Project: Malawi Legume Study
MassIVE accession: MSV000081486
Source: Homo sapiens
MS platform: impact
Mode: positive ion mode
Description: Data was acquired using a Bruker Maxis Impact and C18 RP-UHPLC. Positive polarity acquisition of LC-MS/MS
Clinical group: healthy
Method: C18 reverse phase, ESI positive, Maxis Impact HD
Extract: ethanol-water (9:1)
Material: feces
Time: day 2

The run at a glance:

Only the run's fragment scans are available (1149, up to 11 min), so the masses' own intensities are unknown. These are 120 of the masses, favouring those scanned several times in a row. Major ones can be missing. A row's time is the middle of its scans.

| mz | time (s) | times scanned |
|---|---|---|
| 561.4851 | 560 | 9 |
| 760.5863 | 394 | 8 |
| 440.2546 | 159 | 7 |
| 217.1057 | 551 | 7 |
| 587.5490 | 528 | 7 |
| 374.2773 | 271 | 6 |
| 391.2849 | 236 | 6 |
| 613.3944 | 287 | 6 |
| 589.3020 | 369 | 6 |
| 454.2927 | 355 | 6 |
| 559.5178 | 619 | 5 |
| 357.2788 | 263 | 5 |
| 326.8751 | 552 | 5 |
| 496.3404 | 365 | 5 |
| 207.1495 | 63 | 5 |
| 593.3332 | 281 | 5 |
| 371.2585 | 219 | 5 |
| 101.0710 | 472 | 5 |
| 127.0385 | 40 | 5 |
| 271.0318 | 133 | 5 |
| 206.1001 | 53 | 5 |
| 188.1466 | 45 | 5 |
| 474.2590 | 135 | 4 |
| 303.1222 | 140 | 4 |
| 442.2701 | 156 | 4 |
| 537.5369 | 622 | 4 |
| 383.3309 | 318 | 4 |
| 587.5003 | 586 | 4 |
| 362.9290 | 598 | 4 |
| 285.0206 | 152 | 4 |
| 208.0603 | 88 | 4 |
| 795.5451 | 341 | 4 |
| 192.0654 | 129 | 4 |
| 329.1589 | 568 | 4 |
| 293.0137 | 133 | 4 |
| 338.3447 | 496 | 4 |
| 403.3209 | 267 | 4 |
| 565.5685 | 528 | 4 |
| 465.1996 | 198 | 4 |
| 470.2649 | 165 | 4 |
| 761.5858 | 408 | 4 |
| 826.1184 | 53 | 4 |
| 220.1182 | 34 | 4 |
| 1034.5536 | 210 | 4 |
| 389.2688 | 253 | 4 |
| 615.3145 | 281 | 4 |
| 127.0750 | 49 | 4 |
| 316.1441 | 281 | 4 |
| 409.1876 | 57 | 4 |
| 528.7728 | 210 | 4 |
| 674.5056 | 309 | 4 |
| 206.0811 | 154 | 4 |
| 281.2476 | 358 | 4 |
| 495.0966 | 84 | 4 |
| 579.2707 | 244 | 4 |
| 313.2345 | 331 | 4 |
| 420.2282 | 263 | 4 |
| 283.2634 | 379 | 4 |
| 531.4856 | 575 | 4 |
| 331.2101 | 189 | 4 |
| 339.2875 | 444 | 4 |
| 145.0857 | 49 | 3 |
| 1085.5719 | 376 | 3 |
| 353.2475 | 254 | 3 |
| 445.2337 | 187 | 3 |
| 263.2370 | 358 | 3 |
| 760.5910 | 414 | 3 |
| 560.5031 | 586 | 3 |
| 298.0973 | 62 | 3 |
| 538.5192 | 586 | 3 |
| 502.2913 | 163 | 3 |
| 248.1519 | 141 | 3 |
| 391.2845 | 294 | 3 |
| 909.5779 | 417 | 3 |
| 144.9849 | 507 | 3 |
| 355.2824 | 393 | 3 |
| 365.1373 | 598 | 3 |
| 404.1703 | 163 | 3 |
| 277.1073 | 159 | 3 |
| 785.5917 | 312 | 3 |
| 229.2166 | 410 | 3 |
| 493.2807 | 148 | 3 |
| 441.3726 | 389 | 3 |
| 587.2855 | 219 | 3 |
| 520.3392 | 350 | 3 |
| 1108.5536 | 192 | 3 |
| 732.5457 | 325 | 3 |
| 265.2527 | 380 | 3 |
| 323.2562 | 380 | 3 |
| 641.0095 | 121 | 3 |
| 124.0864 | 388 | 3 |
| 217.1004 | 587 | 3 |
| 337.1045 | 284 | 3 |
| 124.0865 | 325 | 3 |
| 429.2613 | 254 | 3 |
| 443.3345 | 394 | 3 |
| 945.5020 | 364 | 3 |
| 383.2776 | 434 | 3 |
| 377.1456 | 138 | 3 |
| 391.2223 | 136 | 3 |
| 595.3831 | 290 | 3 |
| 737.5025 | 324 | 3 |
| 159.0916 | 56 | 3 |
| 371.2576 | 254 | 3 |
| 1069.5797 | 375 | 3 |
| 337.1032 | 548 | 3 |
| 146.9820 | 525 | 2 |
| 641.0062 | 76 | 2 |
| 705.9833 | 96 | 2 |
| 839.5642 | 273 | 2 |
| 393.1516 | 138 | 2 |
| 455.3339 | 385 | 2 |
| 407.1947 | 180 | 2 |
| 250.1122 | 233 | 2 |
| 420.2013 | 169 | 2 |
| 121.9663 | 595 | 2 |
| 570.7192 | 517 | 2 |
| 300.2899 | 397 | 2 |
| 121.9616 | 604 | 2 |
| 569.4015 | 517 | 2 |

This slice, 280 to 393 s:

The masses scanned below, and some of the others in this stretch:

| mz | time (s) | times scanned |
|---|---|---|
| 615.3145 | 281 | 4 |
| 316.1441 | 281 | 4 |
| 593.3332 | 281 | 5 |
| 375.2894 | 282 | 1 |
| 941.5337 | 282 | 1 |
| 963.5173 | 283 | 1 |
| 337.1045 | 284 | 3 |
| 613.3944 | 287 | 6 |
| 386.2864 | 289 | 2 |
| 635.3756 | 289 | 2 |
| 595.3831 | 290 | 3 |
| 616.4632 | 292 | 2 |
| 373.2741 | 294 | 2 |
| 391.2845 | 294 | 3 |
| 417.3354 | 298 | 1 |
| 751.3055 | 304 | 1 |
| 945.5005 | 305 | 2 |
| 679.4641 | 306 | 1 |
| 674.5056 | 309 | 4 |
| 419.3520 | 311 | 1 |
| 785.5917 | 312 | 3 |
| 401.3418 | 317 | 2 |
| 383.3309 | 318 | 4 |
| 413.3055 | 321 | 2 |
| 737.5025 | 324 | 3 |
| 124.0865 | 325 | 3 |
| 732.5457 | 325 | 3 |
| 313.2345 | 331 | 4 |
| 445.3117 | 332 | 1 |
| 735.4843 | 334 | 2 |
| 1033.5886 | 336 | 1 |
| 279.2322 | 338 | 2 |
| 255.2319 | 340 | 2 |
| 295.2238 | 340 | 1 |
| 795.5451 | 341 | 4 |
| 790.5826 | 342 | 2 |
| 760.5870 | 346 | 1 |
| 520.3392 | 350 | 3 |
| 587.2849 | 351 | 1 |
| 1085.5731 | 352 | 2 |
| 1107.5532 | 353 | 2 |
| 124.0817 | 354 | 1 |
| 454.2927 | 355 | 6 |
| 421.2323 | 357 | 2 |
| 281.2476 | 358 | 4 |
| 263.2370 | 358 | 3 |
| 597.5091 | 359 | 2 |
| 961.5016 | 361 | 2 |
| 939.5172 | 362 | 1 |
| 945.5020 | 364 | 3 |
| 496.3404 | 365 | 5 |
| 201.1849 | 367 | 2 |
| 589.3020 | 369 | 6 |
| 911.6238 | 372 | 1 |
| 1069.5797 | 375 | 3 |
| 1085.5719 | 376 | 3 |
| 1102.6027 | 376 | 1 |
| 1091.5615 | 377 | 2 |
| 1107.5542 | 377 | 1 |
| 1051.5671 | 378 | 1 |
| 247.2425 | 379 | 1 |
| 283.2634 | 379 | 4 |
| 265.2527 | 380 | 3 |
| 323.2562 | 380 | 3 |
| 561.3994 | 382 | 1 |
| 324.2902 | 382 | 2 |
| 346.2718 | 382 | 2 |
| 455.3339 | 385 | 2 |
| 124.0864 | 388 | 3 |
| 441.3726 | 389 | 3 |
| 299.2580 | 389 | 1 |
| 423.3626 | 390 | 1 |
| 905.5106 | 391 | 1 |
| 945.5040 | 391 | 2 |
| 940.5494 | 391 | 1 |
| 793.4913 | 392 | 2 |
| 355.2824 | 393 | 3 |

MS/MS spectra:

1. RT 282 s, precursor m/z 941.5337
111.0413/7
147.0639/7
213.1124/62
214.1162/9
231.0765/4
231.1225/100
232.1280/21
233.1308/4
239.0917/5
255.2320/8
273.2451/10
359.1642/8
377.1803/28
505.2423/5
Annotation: Likely formula C45H80O20 ([M+H]+, ion C45H81O20+). Class: Organooxygen compounds.
Annotated peaks:
213.1124 C11H17O4+
231.1225 C11H19O5+
239.0917 C12H15O5+
255.2320 C16H31O2+
359.1642 C24H23O3+
377.1803 C17H29O9+
505.2423 C27H37O9+

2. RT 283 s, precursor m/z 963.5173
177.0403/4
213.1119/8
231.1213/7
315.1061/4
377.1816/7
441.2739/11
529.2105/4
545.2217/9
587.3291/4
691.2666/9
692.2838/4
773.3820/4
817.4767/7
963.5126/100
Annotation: Elutes with scan 1, and together they fit one molecule, C45H80O20, as [M+H]+ there and [M+Na]+ here. So this ion is probably C45H80NaO20+.
Annotated peaks:
177.0403 C6H9O6+
213.1119 C11H17O4+
377.1816 C17H29O9+
587.3291 C26H51O14+
963.5126 precursor

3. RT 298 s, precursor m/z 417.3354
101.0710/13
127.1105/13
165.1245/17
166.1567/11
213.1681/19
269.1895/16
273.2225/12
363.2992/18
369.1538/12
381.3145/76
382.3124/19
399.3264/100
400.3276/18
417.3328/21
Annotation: Ion formula C27H45O3+; adduct and structure open. Class: Steroids and steroid derivatives.
Annotated peaks:
127.1105 C8H15O+
273.2225 C19H29O+
381.3145 C27H41O+ (2 H2O lost)
399.3264 C27H43O2+ (H2O lost)
417.3328 precursor
Possible structures for C27H44O3 [M+H]+ (probability):
Secalciferol, C=C1CCC(O)CC1=CC=C1CCCC2(C)C1CCC2C(C)CCC(O)C(C)(C)O, p=25%
Tacalcitol, C=C1C(=CC=C2CCCC3(C)C2CCC3C(C)CCC(O)C(C)C)CC(O)CC1O, p=19%
CC(CCCC(C)(C)O)C1CC(=O)C2=C3CCC4CC(O)CCC4(C)C3CCC21C, p=4%
something else, p=52%

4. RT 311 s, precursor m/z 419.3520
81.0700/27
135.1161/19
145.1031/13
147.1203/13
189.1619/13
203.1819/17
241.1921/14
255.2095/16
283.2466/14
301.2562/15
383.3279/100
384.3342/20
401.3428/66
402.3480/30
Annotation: Ion formula C27H47O3+; adduct and structure open. Class: Steroids and steroid derivatives.
Annotated peaks:
81.0700 C6H9+
135.1161 C10H15+
383.3279 C27H43O+ (2 H2O lost)
401.3428 C27H45O2+ (H2O lost)
Possible structures for C27H46O3 [M+H]+ (probability):
20,22-dihydroxycholesterol, CC(C)CCC(O)C(C)(O)C1CCC2C3CC=C4CC(O)CCC4(C)C3CCC21C, p=18%
Secosterol-B, CC(C)CCCC(C)C1CCC2C3C(CCC12C)C1(C)CCC(O)CC1(O)C3C=O, p=4%
6,24S-Dihydroxycholesterol, CC(C)C(O)CCC(C)C1CCC2C3CC(O)=C4CC(O)CCC4(C)C3CCC12C, p=3%
something else, p=75%

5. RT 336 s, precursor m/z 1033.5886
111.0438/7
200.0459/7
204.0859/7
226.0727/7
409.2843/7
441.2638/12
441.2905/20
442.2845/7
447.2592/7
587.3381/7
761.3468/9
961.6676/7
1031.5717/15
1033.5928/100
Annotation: Ion formula C50H90NaO20+; adduct and structure open. This ion alone may not settle the call.

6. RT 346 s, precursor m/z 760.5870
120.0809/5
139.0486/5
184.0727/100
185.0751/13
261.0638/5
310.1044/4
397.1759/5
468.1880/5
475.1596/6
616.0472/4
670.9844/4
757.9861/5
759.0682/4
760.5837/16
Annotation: Lipid: PC 34:1 (C42H82NO8P, [M+H]+).
Annotated peaks:
120.0809 C8H10N+
184.0727 C5H15NO4P+
310.1044 C11H21NO7P+
397.1759 C20H30O6P+
760.5837 precursor

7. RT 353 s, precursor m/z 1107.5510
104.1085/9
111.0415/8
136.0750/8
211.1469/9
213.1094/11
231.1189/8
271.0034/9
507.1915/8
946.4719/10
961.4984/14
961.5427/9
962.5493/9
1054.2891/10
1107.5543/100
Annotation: Tentative composition C53H87O24+. This scan alone may not settle the call.

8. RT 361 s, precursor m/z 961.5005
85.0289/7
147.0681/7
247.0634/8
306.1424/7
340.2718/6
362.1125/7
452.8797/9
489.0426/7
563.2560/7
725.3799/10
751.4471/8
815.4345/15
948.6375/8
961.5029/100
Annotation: Tentative composition C45H78NaO20+. This ion alone may not settle the call.
Annotated peaks:
85.0289 C4H5O2+
563.2560 C22H43O16+
725.3799 C30H61O19+
815.4345 C39H68NaO16+
961.5029 precursor

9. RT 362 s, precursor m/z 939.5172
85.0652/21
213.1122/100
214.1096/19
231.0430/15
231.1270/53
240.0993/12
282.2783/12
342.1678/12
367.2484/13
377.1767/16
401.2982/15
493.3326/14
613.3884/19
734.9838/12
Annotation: Tentative composition C45H79O20+. This scan alone may not settle the call.
Annotated peaks:
85.0652 C5H9O+
213.1122 C11H17O4+
367.2484 C21H35O5+
377.1767 C24H25O4+
493.3326 C32H45O4+
Possible structures for C45H78O20 [M+H]+ (probability):
CCCCCC1CCCCCCCCCC(=O)OC2C(OC(C)C(O)C2OC(=O)C(C)C(C)O)OC2C(O)C(C)OC(OC3C(O1)OC(C)C(O)C3O)C2OC1OC(C)C(O)C(O)C1O, p=13%
Scammonin ii, CCCCCC1CCCCCCCCCC(=O)OC2C(OC3OC(C)C(O)C(O)C3O)C(C)OC(OC3C(OC(CO)C(O)C3O)OC3C(O1)OC(C)C(O)C3O)C2OC(=O)C(C)CC, p=11%
something else, p=76%

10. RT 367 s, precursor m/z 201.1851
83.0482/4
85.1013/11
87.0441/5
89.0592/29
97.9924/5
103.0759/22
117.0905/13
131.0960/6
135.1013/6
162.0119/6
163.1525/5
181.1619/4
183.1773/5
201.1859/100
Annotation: Likely formula C12H24O2 ([M+H]+, ion C12H25O2+). Class: Fatty Acyls.
Annotated peaks:
83.0482 C5H7O+
85.1013 C6H13+
87.0441 C4H7O2+
103.0759 C5H11O2+ (C7H14 lost)
117.0905 C6H13O2+ (C6H12 lost)
201.1859 precursor

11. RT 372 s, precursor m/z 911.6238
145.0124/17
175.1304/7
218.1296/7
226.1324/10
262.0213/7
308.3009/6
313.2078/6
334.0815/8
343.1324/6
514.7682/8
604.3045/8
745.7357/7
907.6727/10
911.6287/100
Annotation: Ion formula C45H92NaO16+; adduct and structure open. This ion alone may not settle the call.

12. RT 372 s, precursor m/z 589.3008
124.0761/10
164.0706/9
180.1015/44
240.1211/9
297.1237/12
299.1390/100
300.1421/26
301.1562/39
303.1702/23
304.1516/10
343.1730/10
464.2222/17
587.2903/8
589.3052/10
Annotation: Tentatively C=CC1=C(C)C(Cc2[nH]c(Cc3[nH]c(C=C4NC(=O)C(C)=C4CC)c(C)c3CCC(=O)O)c(CCC(=O)O)c2C)NC1=O or a related isomer (C33H40N4O6, [M+H]+). Class: Tetrapyrroles and derivatives.
Annotated peaks:
124.0761 C7H10NO+
164.0706 C9H10NO2+
180.1015 C10H14NO2+
297.1237 C17H17N2O3+
299.1390 C17H19N2O3+
301.1562 C17H21N2O3+
303.1702 C17H23N2O3+
304.1516 C12H22N3O6+
464.2222 C31H30NO3+
589.3052 precursor

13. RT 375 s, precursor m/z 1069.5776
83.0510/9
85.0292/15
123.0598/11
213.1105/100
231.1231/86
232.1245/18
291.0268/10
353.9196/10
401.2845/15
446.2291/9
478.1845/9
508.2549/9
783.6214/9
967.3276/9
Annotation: Tentative composition C51H89O23+.
Annotated peaks:
85.0292 C4H5O2+
213.1105 C11H17O4+
231.1231 C11H19O5+
401.2845 C29H37O+
Possible structures for C51H88O23 [M+H]+ (probability):
Murucoidin I, CCCCCC1CCCCCCCCCC(=O)OC2C(OC(C)C(OC3OC(C)C(OC4OC(C)C(O)C(O)C4O)C(OC4OC(C)C(O)C(O)C4O)C3OC(=O)C(C)CC)C2O)OC2C(O1)OC(C)C(O)C2O, p=15%
CCCCCC1CCCCCCCCCC(=O)OC2C(O)C(OC(C)C2OC2OC(C)C(OC3OC(C)C(O)C(O)C3O)C(OC3OC(C)C(O)C(O)C3O)C2OC(=O)C(C)CC)OC2C(O1)OC(C)C(O)C2O, p=9%
Batataoside IV, CCCCCC1CCCCCCCCCC(=O)OC2C(O)C(OC(C)C2OC2OC(O)C(OC3OC(C)C(O)C(O)C3C)C(OC3OC(C)C(O)C(O)C3O)C2OC(=O)C(C)CC)OC2C(O1)OC(C)C(O)C2O, p=3%
something else, p=73%

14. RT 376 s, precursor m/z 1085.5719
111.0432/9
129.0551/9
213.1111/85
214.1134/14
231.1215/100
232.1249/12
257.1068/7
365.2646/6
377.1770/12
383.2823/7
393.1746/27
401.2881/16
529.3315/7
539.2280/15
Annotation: Likely formula C51H88O24 ([M+H]+, ion C51H89O24+). This scan alone may not settle the call.
Annotated peaks:
111.0432 C6H7O2+
129.0551 C6H9O3+
213.1111 C11H17O4+
231.1215 C11H19O5+
377.1770 C24H25O4+
383.2823 C22H39O5+
393.1746 C17H29O10+
401.2881 C22H41O6+

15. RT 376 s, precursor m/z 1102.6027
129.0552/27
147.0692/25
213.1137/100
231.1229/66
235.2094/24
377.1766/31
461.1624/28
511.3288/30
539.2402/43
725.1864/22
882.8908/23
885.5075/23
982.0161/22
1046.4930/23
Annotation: Appears at about the same time as scan 14, and the two masses fit one molecule, C51H88O24, as [M+H]+ there and [M+NH4]+ here. So this ion is probably C51H92NO24+.
Annotated peaks:
129.0552 C6H9O3+
213.1137 C11H17O4+
231.1229 C11H19O5+
377.1766 C24H25O4+
511.3288 C28H47O8+
885.5075 C42H77O19+

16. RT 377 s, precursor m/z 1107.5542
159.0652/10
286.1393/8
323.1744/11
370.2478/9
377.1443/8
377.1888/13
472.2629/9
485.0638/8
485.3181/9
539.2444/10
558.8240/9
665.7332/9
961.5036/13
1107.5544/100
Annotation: Appears at about the same time as scan 14, and together they fit one molecule, C51H88O24, as [M+H]+ there and [M+Na]+ here. So this ion is probably C51H88NaO24+.
Annotated peaks:
159.0652 C7H11O4+
1107.5544 precursor

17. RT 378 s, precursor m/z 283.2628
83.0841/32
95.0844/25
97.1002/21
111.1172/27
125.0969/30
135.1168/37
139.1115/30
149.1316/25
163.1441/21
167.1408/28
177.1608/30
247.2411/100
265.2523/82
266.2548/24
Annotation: Tentatively the lipid FA 18:1 (C18H34O2, [M+H]+).
Annotated peaks:
95.0844 C7H11+
97.1002 C7H13+
111.1172 C8H15+
125.0969 C8H13O+
135.1168 C10H15+
139.1115 C9H15O+
149.1316 C11H17+
247.2411 C18H31+ (2 H2O lost)
265.2523 C18H33O+ (H2O lost)

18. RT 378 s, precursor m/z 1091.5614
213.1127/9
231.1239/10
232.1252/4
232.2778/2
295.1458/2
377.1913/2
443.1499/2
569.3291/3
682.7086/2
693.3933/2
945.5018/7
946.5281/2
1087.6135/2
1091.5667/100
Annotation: Likely formula C51H88O23 ([M+Na]+, ion C51H88NaO23+). Class: Organooxygen compounds. This ion alone may not settle the call.
Annotated peaks:
213.1127 C11H17O4+
231.1239 C11H19O5+
693.3933 C30H61O17+
945.5018 C45H78NaO19+
1091.5667 precursor

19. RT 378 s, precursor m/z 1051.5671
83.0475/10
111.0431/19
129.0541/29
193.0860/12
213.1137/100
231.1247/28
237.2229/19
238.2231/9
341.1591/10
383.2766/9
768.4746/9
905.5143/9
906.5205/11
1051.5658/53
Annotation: Tentative composition C51H87O22+.
Annotated peaks:
111.0431 C6H7O2+
129.0541 C6H9O3+
193.0860 C11H13O3+
213.1137 C11H17O4+
231.1247 C11H19O5+
237.2229 C16H29O+
341.1591 C17H25O7+
905.5143 C45H77O18+
1051.5658 precursor

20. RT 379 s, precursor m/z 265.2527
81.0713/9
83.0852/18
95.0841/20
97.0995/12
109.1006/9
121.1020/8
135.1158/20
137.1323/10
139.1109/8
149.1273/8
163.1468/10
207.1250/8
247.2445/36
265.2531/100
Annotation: Comes out with scan 17, and the two masses fit one molecule, C18H34O2, as [M+H]+ there and [M+H-H2O]+ here. So this ion is probably C18H33O+.

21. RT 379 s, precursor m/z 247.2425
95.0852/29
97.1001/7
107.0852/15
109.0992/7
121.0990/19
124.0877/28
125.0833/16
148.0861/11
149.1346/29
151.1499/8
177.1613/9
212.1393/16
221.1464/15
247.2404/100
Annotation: Ion formula C18H31+; adduct and structure open.

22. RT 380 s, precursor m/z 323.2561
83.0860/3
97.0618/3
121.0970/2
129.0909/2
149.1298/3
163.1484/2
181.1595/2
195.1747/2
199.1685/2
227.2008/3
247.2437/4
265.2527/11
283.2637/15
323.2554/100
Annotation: Tentative composition C18H36NaO3+.
Annotated peaks:
83.0860 C6H11+
97.0618 C4H10NaO+
129.0909 C7H13O2+
163.1484 C12H19+
181.1595 C12H21O+
195.1747 C13H23O+
199.1685 C12H23O2+
227.2008 C14H27O2+ (C4H9NaO lost)
247.2437 C18H31+
265.2527 C18H33O+
283.2637 C18H35O2+ (HNaO lost)
323.2554 precursor

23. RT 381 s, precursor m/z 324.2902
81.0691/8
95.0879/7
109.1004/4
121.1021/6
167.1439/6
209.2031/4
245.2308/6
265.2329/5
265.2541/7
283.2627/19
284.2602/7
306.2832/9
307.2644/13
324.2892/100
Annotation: Ion formula C20H38NO2+; adduct and structure open.

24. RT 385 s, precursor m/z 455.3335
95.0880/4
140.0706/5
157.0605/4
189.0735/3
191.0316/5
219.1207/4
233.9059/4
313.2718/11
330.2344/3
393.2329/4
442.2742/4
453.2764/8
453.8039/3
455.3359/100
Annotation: Tentative composition C24H48NaO6+. This scan alone may not settle the call.

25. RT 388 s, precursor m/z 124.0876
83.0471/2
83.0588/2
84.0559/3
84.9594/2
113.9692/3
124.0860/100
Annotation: Ion formula C6H10N3+; adduct and structure open.

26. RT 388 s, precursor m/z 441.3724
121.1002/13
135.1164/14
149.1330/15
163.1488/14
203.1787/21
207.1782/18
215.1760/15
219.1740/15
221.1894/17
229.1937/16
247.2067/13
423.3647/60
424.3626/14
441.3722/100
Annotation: Ion formula C30H49O2+; adduct and structure open.
Annotated peaks:
121.1002 C9H13+
135.1164 C10H15+
149.1330 C11H17+
163.1488 C12H19+
203.1787 C15H23+
219.1740 C15H23O+
221.1894 C15H25O+
229.1937 C17H25+
247.2067 C17H27O+
423.3647 C30H47O+ (H2O lost)
441.3722 precursor

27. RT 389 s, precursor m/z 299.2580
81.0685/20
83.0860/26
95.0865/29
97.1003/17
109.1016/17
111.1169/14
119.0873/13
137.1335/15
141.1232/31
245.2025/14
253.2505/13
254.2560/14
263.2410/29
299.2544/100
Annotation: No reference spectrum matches. No formula scored well. Low-mass fragments fit 137.1335 C10H17+, 111.1169 C8H15+, 109.1016 C8H13+, 97.1003 C7H13+, 95.0865 C7H11+, 83.0860 C6H11+.

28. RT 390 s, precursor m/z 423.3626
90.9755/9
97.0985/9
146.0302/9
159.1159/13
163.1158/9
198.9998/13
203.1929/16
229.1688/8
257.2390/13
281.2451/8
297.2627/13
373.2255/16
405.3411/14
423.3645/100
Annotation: Ion formula C30H47O+; adduct and structure open. This scan alone may not settle the call.

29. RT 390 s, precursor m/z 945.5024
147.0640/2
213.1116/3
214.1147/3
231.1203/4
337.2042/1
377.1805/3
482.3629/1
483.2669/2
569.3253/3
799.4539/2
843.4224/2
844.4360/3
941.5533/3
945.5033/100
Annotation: Likely formula C45H78O19 ([M+Na]+, ion C45H78NaO19+). This ion alone may not settle the call.
Annotated peaks:
147.0640 C6H11O4+
231.1203 C9H20NaO5+
799.4539 C41H67O15+
945.5033 precursor

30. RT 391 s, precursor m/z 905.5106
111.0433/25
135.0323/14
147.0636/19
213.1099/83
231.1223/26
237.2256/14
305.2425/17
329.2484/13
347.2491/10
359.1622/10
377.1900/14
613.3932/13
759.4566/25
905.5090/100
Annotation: Tentative composition C45H77O18+. This scan alone may not settle the call.

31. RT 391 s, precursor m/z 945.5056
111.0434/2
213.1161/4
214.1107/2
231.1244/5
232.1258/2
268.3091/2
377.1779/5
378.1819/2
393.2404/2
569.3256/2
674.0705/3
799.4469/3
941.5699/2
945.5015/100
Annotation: Likely formula C45H78O19 ([M+Na]+, ion C45H78NaO19+). This ion alone may not settle the call.
Annotated peaks:
111.0434 C6H7O2+
231.1244 C11H19O5+
569.3256 C28H50NaO10+
945.5015 precursor

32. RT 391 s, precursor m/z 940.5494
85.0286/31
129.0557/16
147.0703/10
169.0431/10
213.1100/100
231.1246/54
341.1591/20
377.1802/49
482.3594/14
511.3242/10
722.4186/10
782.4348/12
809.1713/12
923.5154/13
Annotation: Elutes with scan 29, and together they fit one molecule, C45H78O19, as [M+Na]+ there and [M+NH4]+ here. So this ion is probably C45H82NO19+.
Annotated peaks:
85.0286 C4H5O2+
129.0557 C6H9O3+
231.1246 C11H19O5+
341.1591 C17H25O7+
377.1802 C17H29O9+
722.4186 C31H64NO17+
782.4348 C33H68NO19+
923.5154 C45H79O19+ (NH3 lost)
Possible structures for C45H78O19 [M+NH4]+ (probability):
CCCCCC1CCCCCCCCCC(=O)OC2C(O)C(C)OC(OC3C(O1)OC(C)C(O)C3O)C2OC1OC(C)C(OC2OC(C)C(O)C(O)C2O)C(O)C1OC(=O)C(C)CC, p=32%
CCCCCC1CCCCCCCCCC(=O)OC2C(O)C(C)OC(OC3C(O1)OC(C)C(O)C3O)C2OC1OC(C)C(OC2OC(C)C(O)C(O)C2O)C(OC(=O)C(C)CC)C1O, p=5%
something else, p=63%

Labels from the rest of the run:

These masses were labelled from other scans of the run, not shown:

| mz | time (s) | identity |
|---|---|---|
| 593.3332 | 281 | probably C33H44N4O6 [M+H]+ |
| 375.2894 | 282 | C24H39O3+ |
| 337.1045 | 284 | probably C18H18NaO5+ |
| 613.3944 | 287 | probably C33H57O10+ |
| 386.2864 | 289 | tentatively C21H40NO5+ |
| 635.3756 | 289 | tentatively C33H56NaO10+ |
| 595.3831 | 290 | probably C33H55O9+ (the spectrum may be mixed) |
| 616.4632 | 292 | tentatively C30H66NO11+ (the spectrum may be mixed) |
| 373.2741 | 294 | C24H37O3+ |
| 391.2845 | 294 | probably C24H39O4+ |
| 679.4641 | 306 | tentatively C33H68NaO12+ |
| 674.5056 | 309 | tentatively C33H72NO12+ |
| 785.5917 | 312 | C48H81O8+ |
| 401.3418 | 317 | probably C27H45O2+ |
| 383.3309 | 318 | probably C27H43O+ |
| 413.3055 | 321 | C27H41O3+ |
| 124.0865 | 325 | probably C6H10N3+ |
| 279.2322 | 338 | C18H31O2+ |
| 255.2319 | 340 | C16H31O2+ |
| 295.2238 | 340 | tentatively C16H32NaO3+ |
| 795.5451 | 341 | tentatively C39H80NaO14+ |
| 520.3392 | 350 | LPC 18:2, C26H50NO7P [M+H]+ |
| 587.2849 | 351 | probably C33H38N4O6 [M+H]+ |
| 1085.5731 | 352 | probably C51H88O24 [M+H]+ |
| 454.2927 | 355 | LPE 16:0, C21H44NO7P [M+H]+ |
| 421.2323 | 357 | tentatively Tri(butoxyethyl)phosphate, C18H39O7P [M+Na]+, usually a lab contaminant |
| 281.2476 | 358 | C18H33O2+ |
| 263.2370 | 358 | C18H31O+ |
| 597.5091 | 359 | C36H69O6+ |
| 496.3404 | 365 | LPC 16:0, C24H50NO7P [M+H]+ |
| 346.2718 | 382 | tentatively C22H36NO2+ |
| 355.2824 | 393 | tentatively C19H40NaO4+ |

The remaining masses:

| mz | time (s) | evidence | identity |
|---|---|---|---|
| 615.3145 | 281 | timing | probably [M+Na]+ of the molecule that gives 593.3332 (C33H44N4O6) |
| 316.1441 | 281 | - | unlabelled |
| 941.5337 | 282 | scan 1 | probably C45H80O20 [M+H]+ |
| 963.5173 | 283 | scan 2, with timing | probably [M+Na]+ of the molecule that gives 941.5337 (C45H80O20) |
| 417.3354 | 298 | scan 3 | C27H45O3+ |
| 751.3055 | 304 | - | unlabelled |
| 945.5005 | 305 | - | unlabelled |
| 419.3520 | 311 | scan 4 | C27H47O3+ |
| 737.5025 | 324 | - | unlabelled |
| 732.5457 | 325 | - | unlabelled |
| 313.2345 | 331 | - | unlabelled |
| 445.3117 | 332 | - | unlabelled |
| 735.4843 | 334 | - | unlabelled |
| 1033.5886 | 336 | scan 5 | probably C50H90NaO20+ |
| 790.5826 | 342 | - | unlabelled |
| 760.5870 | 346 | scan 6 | PC 34:1, C42H82NO8P [M+H]+ |
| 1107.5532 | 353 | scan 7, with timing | tentatively C53H87O24+, though it may just be [M+Na]+ of the molecule that gives 1085.5731 (C51H88O24) |
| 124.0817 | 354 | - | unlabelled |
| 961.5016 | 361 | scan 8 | tentatively C45H78NaO20+ |
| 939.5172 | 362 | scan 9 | tentatively C45H79O20+ |
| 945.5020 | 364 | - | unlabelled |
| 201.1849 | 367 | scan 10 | probably C12H24O2 [M+H]+ |
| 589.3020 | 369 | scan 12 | tentatively C=CC1=C(C)C(Cc2[nH]c(Cc3[nH]c(C=C4NC(=O)C(C)=C4CC)c(C)c3CCC(=O)O)c(CCC(=O)O)c2C)NC1=O or an isomer, C33H40N4O6 [M+H]+ |
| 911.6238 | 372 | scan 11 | probably C45H92NaO16+ |
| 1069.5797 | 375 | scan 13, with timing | probably [M+H]+ of the molecule that gives 1091.5615 (C51H88O23) |
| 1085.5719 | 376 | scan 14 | probably C51H88O24 [M+H]+ |
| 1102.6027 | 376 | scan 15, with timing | probably [M+NH4]+ of the molecule that gives 1085.5719 (C51H88O24) |
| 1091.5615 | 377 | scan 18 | probably C51H88O23 [M+Na]+ |
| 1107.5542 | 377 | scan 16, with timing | probably [M+Na]+ of the molecule that gives 1085.5719 (C51H88O24) |
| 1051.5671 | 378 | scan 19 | tentatively C51H87O22+ |
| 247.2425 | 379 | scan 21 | probably C18H31+ |
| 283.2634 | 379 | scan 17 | tentatively FA 18:1, C18H34O2 [M+H]+ |
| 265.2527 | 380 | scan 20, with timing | probably [M+H-H2O]+ of the molecule that gives 283.2634 (tentatively FA 18:1) |
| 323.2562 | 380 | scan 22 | tentatively C18H36NaO3+ |
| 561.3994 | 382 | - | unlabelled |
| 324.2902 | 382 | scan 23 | probably C20H38NO2+ |
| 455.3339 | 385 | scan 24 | tentatively C24H48NaO6+ |
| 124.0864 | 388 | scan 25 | probably C6H10N3+ |
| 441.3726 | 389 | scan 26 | C30H49O2+ |
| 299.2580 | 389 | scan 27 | unlabelled |
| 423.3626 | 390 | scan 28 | probably C30H47O+ |
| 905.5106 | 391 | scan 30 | tentatively C45H77O18+ |
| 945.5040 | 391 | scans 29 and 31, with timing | probably [M+Na]+ of the molecule that gives 940.5494 (C45H78O19) |
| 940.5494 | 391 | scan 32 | probably C45H78O19 [M+NH4]+ |
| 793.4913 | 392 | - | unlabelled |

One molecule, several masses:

- At 281 s, 2 masses probably come from one molecule, C33H44N4O6: 593.3332 [M+H]+ and 615.3145 [M+Na]+.
- At 282 s, 2 masses probably come from one molecule, C45H80O20: 941.5337 [M+H]+ and 963.5173 [M+Na]+.
- At 376 s, 3 masses probably come from one molecule, C51H88O24: 1085.5719 [M+H]+, 1107.5542 [M+Na]+ and 1102.6027 [M+NH4]+.
- At 377 s, 2 masses probably come from one molecule, C51H88O23: 1091.5615 [M+Na]+ and 1069.5797 [M+H]+.
- At 379 s, 2 masses probably come from one molecule, tentatively FA 18:1 (C18H34O2): 283.2634 [M+H]+ and 265.2527 [M+H-H2O]+.
- At 391 s, 2 masses probably come from one molecule, C45H78O19: 940.5494 [M+NH4]+ and 945.5040 [M+Na]+.